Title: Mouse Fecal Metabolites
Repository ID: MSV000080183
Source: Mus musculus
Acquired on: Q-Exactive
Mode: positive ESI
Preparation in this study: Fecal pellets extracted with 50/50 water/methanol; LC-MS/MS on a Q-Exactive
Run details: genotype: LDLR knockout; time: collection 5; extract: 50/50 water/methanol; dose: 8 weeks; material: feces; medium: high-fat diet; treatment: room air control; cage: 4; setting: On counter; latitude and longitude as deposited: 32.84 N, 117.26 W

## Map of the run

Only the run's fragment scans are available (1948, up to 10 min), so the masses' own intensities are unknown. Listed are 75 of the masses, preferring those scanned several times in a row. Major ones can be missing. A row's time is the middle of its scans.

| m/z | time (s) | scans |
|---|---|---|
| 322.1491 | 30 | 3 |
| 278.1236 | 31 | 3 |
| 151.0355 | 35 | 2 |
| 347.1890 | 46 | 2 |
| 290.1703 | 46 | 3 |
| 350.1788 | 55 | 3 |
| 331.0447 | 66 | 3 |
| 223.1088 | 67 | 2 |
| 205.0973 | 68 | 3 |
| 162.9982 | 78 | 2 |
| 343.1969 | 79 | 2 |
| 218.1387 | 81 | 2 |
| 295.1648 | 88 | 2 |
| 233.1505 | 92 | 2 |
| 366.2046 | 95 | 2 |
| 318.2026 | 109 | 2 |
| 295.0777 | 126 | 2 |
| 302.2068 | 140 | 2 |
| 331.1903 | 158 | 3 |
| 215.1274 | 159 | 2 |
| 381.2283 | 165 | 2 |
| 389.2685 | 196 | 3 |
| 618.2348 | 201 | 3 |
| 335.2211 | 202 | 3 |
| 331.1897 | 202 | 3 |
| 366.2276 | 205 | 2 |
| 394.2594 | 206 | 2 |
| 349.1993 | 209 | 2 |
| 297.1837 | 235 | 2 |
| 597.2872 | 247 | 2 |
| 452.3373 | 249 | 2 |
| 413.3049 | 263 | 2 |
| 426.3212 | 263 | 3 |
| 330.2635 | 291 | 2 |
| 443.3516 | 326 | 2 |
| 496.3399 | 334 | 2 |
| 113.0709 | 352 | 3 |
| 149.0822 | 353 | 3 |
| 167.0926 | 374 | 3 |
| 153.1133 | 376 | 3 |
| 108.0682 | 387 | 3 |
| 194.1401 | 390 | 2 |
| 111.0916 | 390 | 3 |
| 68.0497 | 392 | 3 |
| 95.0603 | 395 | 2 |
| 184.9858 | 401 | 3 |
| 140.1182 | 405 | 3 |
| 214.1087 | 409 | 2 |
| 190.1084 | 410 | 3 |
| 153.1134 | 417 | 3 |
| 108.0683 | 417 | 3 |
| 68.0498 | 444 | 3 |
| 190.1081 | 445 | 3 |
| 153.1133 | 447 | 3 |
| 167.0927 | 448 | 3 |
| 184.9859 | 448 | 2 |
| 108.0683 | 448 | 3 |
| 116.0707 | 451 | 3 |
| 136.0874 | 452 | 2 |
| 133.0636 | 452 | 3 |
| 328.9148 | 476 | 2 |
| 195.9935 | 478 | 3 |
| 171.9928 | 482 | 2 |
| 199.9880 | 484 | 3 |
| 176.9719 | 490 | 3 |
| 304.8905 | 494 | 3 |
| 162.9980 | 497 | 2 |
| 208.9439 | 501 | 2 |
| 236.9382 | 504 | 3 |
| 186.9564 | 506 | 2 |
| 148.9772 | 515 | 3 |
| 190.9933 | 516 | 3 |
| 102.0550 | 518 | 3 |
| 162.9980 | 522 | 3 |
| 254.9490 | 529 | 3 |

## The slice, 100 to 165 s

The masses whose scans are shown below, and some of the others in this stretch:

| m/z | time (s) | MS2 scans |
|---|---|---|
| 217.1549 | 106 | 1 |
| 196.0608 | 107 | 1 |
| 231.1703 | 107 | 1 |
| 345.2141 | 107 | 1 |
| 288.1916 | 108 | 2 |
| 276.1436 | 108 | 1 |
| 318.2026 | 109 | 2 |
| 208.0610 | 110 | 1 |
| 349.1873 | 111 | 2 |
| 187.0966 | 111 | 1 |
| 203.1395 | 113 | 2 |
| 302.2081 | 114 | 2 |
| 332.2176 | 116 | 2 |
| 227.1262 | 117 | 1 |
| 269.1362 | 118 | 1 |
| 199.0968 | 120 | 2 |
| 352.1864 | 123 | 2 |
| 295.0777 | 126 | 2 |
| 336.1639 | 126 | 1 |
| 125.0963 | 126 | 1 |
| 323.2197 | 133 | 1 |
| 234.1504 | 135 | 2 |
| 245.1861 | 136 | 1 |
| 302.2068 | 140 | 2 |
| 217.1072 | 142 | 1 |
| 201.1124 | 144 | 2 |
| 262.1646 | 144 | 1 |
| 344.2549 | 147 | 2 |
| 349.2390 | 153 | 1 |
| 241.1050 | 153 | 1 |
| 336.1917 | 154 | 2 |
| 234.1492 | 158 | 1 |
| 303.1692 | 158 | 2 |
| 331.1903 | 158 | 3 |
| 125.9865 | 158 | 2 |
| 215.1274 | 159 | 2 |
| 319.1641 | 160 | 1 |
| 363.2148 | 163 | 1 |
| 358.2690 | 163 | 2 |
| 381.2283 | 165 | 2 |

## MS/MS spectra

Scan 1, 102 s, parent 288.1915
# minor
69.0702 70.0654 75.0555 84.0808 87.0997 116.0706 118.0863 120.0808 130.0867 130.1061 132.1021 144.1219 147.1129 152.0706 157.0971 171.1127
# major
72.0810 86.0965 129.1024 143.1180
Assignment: Ion C13H26N3O4+, likely [M+H]+ of C13H25N3O4; structure open.
Chance of each structure for C13H25N3O4 [M+H]+:
Gly-Ile-Val, CCC(C)C(NC(=O)CN)C(=O)NC(C(=O)O)C(C)C (0.23)
Gly-Leu-Val, CC(C)CC(NC(=O)CN)C(=O)NC(C(=O)O)C(C)C (0.07)
not listed (0.70)
Assigned peaks:
m/z 70.0654 C4H8N+
m/z 72.0810 C4H10N+
m/z 75.0555 C2H7N2O+
m/z 84.0808 C5H10N+
m/z 86.0965 C5H12N+
m/z 118.0863 C5H12NO2+
m/z 120.0808 C8H10N+
m/z 129.1024 C6H13N2O+
m/z 132.1021 C6H14NO2+
m/z 143.1180 C7H15N2O+
m/z 157.0971 C7H13N2O2+
m/z 171.1127 C8H15N2O2+

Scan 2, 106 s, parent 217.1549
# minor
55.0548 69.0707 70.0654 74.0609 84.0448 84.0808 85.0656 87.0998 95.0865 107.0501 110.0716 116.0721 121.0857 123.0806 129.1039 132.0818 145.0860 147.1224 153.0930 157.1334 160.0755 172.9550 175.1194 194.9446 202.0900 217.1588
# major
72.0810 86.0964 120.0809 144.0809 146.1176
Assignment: Ion C10H21N2O3+, likely [M+H]+ of C10H20N2O3; structure open.
Assigned peaks:
m/z 69.0707 C5H9+
m/z 70.0654 C4H8N+
m/z 72.0810 C4H10N+
m/z 74.0609 C3H8NO+
m/z 84.0808 C5H10N+
m/z 85.0656 C5H9O+
m/z 86.0964 C5H12N+
m/z 95.0865 C7H11+
m/z 107.0501 C7H7O+
m/z 120.0809 C8H10N+
m/z 146.1176 C7H16NO2+ (loss of C3H5NO)
m/z 157.1334 C8H17N2O+ (loss of C2H4O2)

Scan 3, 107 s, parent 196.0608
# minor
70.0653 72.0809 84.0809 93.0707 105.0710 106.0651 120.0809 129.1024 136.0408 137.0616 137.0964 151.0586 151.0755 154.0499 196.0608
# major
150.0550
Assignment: Ion C9H10NO4+, likely [M+H]+ of C9H9NO4; structure open.
Assigned peaks:
m/z 106.0651 C7H8N+ (loss of C2H2O4)
m/z 150.0550 C8H8NO2+ (loss of CH2O2)
m/z 154.0499 C7H8NO3+ (loss of C2H2O)
m/z 196.0608 C9H10NO4+ (precursor)

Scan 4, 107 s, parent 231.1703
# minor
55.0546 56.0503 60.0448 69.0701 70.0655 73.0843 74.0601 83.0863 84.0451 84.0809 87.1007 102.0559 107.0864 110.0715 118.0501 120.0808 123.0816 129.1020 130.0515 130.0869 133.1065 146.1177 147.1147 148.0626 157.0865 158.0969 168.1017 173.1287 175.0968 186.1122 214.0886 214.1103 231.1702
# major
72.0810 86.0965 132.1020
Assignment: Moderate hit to ValylIsoleucine, CCC(C)C(NC(=O)C(N)C(C)C)C(=O)O; C11H22N2O3 as [M+H]+. The formula is firmer than the structure.
Assigned peaks:
m/z 55.0546 C4H7+
m/z 70.0655 C4H8N+
m/z 72.0810 C4H10N+
m/z 74.0601 C3H8NO+
m/z 84.0809 C5H10N+
m/z 86.0965 C5H12N+
m/z 129.1020 C6H13N2O+
m/z 132.1020 C6H14NO2+ (loss of C5H9NO)
m/z 231.1702 C11H23N2O3+ (precursor)

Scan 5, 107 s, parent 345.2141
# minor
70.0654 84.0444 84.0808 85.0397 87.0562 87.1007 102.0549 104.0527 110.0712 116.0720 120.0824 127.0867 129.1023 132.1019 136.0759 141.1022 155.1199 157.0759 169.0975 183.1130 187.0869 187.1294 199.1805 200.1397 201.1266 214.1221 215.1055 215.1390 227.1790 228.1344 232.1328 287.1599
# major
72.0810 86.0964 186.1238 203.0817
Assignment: Ion C15H29N4O5+, likely [M+H]+ of C15H28N4O5; structure open.
Chance of each structure for C15H28N4O5 [M+H]+:
Leu-Asn-Val, CC(C)CC(N)C(=O)NC(CC(N)=O)C(=O)NC(C(=O)O)C(C)C (0.11)
Ile-Asn-Val, CCC(C)C(N)C(=O)NC(CC(N)=O)C(=O)NC(C(=O)O)C(C)C (0.10)
not listed (0.79)
Assigned peaks:
m/z 70.0654 C4H8N+
m/z 72.0810 C4H10N+
m/z 84.0444 C4H6NO+
m/z 84.0808 C5H10N+
m/z 85.0397 C3H5N2O+
m/z 86.0964 C5H12N+
m/z 87.0562 C3H7N2O+
m/z 102.0549 C4H8NO2+
m/z 110.0712 C5H8N3+
m/z 127.0867 C6H11N2O+
m/z 129.1023 C6H13N2O+
m/z 132.1019 C6H14NO2+
m/z 136.0759 C8H10NO+
m/z 141.1022 C7H13N2O+
m/z 157.0759 C10H9N2+
m/z 169.0975 C8H13N2O2+
m/z 183.1130 C9H15N2O2+
m/z 186.1238 C8H16N3O2+
m/z 187.0869 C11H11N2O+
m/z 199.1805 C11H23N2O+
m/z 200.1397 C9H18N3O2+
m/z 214.1221 C14H16NO+
m/z 215.1390 C10H19N2O3+
m/z 228.1344 C10H18N3O3+
m/z 232.1328 C14H18NO2+

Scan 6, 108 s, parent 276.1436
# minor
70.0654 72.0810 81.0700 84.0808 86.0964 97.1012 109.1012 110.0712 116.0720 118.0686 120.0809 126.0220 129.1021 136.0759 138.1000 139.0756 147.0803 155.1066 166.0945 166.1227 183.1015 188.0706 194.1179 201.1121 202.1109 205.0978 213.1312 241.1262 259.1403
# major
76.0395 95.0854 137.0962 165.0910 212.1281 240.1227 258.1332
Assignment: Ion C12H22NO6+, likely [M+H]+ of C12H21NO6; structure open.
Assigned peaks:
m/z 70.0654 C4H8N+
m/z 72.0810 C4H10N+
m/z 76.0395 C2H6NO2+
m/z 81.0700 C6H9+
m/z 84.0808 C5H10N+
m/z 86.0964 C5H12N+
m/z 95.0854 C7H11+
m/z 97.1012 C7H13+
m/z 109.1012 C8H13+
m/z 120.0809 C8H10N+
m/z 136.0759 C8H10NO+
m/z 137.0962 C9H13O+
m/z 139.0756 C8H11O2+
m/z 147.0803 C10H11O+
m/z 155.1066 C9H15O2+
m/z 165.0910 C10H13O2+
m/z 166.1227 C10H16NO+
m/z 183.1015 C10H15O3+ (loss of C2H7NO3)
m/z 188.0706 C11H10NO2+
m/z 194.1179 C11H16NO2+
m/z 201.1121 C10H17O4+ (loss of C2H5NO2)
m/z 212.1281 C11H18NO3+ (loss of CH2O2 + H2O)
m/z 240.1227 C12H18NO4+ (loss of 2 H2O)
m/z 258.1332 C12H20NO5+ (loss of H2O)

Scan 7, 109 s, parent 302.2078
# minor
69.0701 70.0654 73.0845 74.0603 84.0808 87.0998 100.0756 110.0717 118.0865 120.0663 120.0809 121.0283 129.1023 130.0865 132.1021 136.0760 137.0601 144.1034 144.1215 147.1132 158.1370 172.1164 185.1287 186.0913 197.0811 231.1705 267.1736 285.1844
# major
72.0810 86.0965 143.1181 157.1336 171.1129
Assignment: Ion C14H28N3O4+, likely [M+H]+ of C14H27N3O4; structure open.
Chance of each structure for C14H27N3O4 [M+H]+:
Ala-Val-Ile, CCC(C)C(NC(=O)C(NC(=O)C(C)N)C(C)C)C(=O)O (0.17)
Ala-Val-Leu, CC(C)CC(NC(=O)C(NC(=O)C(C)N)C(C)C)C(=O)O (0.12)
not listed (0.71)
Assigned peaks:
m/z 70.0654 C4H8N+
m/z 72.0810 C4H10N+
m/z 84.0808 C5H10N+
m/z 86.0965 C5H12N+
m/z 100.0756 C5H10NO+
m/z 120.0809 C8H10N+
m/z 132.1021 C6H14NO2+
m/z 143.1181 C7H15N2O+
m/z 157.1336 C8H17N2O+
m/z 171.1129 C8H15N2O2+
m/z 185.1287 C9H17N2O2+

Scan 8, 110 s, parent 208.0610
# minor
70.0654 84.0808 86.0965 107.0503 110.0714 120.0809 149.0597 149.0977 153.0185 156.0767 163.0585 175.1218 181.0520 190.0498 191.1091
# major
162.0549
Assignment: Ion C10H10NO4+, likely [M+H]+ of C10H9NO4; structure open.
Chance of each structure for C10H9NO4 [M+H]+:
2-(6-hydroxy-2-oxo-1,3-dihydroindol-3-yl)acetic acid, O=C(O)CC1C(=O)Nc2cc(O)ccc21 (0.23)
2-(5-hydroxy-2-oxo-1,3-dihydroindol-3-yl)acetic acid, O=C(O)CC1C(=O)Nc2ccc(O)cc21 (in silico) (0.08)
not listed (0.69)
Assigned peaks:
m/z 120.0809 C8H10N+ (loss of C2O4)
m/z 149.0597 C9H9O2+ (loss of CHNO2)
m/z 162.0549 C9H8NO2+ (loss of CH2O2)
m/z 190.0498 C10H8NO3+ (loss of H2O)

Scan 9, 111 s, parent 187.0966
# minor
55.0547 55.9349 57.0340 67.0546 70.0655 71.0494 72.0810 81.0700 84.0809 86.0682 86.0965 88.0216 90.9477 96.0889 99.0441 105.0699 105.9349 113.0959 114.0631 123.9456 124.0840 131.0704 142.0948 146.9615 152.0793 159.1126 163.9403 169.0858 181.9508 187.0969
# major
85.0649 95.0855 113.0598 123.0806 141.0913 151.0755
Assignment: Ion formula probably C9H15O4+.
Assigned peaks:
m/z 55.0547 C4H7+
m/z 67.0546 C5H7+
m/z 71.0494 C4H7O+
m/z 81.0700 C6H9+
m/z 85.0649 C5H9O+
m/z 95.0855 C7H11+ (loss of C2H4O4)
m/z 99.0441 C5H7O2+ (loss of C4H8O2)
m/z 105.0699 C8H9+
m/z 113.0598 C6H9O2+ (loss of C3H6O2)
m/z 113.0959 C7H13O+ (loss of C2H2O3)
m/z 123.0806 C8H11O+ (loss of CH2O2 + H2O)
m/z 131.0704 C6H11O3+ (loss of C3H4O)
m/z 141.0913 C8H13O2+ (loss of CH2O2)
m/z 151.0755 C9H11O2+ (loss of 2 H2O)
m/z 169.0858 C9H13O3+ (loss of H2O)
m/z 187.0969 C9H15O4+ (precursor)

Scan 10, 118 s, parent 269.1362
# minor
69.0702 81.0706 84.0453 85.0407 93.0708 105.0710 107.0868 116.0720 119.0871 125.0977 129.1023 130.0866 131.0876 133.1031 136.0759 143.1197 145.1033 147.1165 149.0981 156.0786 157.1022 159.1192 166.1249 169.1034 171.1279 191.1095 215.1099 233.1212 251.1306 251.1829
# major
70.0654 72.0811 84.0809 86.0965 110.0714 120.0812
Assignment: Small ions: 157.1022 C12H13+, 147.1165 C11H15+, 130.0866 C6H12NO2+, 120.0812 C8H10N+, 93.0708 C7H9+, 86.0965 C5H12N+, 84.0809 C5H10N+, 81.0706 C6H9+, 72.0811 C4H10N+, 70.0654 C4H8N+, 69.0702 C5H9+.

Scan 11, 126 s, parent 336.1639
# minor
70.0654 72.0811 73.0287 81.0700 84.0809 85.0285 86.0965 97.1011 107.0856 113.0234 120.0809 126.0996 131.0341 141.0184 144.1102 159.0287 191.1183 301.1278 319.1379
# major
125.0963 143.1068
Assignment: Ion C14H26NO8+, likely [M+NH4]+ of C14H22O8; structure open.
Assigned peaks:
m/z 81.0700 C6H9+
m/z 85.0285 C4H5O2+
m/z 107.0856 C8H11+
m/z 113.0234 C5H5O3+
m/z 125.0963 C8H13O+
m/z 131.0341 C5H7O4+
m/z 141.0184 C6H5O4+
m/z 143.1068 C8H15O2+
m/z 159.0287 C6H7O5+
m/z 319.1379 C14H23O8+ (loss of NH3)

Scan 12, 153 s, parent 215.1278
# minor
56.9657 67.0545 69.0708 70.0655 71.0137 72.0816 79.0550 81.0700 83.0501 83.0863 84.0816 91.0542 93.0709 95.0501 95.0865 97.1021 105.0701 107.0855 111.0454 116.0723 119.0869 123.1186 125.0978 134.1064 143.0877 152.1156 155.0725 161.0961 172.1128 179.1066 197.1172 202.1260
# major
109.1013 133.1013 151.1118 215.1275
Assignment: Mass differences fit 2 H2O to 179.1066, 3 H2O to 161.0961, CH2O2 + H2O to 151.1118. Small ions: 109.1013 C8H13+, 107.0855 C8H11+, 95.0865 C7H11+, 93.0709 C7H9+, 84.0816 C5H10N+, 83.0863 C6H11+, 83.0501 C5H7O+, 81.0700 C6H9+, 79.0550 C6H7+, 72.0816 C4H10N+, 71.0137 C3H3O2+, 70.0655 C4H8N+, 67.0545 C5H7+.

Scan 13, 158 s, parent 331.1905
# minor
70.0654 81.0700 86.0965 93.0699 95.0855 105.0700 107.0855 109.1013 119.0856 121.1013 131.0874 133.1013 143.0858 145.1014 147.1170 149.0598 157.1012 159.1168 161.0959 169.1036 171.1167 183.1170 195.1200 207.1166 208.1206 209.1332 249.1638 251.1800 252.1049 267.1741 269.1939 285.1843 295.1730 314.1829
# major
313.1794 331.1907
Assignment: Mass differences fit H2O to 313.1794, CH2O2 to 285.1843, CH2O2 + H2O to 267.1741. Small ions: 171.1167 C13H15+, 159.1168 C12H15+, 157.1012 C12H13+, 147.1170 C11H15+, 145.1014 C11H13+, 143.0858 C11H11+, 133.1013 C10H13+, 121.1013 C9H13+, 119.0856 C9H11+, 109.1013 C8H13+, 107.0855 C8H11+, 105.0700 C8H9+, 95.0855 C7H11+, 93.0699 C7H9+, 86.0965 C5H12N+, 81.0700 C6H9+, 70.0654 C4H8N+.

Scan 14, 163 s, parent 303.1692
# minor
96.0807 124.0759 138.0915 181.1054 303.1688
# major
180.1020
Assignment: Ion formula probably C17H23N2O3+.
Assigned peaks:
m/z 124.0759 C7H10NO+
m/z 180.1020 C10H14NO2+
m/z 303.1688 C17H23N2O3+ (precursor)

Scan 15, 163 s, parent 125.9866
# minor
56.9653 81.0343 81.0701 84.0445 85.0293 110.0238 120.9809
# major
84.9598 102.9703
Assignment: Reads as calcium adduct ion (CaC3H4NO2+).

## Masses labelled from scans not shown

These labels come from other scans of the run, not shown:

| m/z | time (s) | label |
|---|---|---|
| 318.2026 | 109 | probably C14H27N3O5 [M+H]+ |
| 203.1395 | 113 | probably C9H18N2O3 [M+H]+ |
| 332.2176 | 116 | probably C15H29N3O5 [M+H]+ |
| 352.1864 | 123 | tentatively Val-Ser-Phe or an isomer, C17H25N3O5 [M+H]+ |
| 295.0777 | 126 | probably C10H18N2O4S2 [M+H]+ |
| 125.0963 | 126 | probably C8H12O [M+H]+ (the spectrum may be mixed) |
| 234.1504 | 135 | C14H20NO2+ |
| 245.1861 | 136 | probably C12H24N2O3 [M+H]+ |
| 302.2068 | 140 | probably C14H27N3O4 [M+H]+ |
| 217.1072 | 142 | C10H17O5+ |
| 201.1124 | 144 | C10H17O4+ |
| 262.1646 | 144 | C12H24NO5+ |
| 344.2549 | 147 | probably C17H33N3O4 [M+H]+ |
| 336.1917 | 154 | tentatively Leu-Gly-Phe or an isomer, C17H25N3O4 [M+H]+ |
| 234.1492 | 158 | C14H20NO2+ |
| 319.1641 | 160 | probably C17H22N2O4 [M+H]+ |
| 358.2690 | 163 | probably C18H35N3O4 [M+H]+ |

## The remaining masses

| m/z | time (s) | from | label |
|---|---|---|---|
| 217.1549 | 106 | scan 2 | probably C10H20N2O3 [M+H]+ |
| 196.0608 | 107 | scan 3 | probably C9H9NO4 [M+H]+ |
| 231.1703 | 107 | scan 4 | tentatively ValylIsoleucine or an isomer, C11H22N2O3 [M+H]+ |
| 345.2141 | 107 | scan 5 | probably C15H28N4O5 [M+H]+ |
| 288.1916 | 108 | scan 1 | probably C13H25N3O4 [M+H]+ |
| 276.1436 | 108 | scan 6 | probably C12H21NO6 [M+H]+ |
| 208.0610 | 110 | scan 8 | probably C10H9NO4 [M+H]+ |
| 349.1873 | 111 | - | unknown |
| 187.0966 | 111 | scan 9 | tentatively C9H15O4+ |
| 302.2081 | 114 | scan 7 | probably C14H27N3O4 [M+H]+ |
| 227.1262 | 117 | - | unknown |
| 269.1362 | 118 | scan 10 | unknown |
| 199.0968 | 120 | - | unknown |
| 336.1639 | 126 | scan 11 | probably C14H22O8 [M+NH4]+ |
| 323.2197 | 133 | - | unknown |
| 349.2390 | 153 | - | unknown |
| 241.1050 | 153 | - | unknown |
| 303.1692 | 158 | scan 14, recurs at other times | tentatively C17H23N2O3+ (perhaps background, or a peak's tail) |
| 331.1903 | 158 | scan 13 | unknown |
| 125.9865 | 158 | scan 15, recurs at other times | probably a calcium adduct ion (perhaps background, or a peak's tail) |
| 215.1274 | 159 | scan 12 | unknown |
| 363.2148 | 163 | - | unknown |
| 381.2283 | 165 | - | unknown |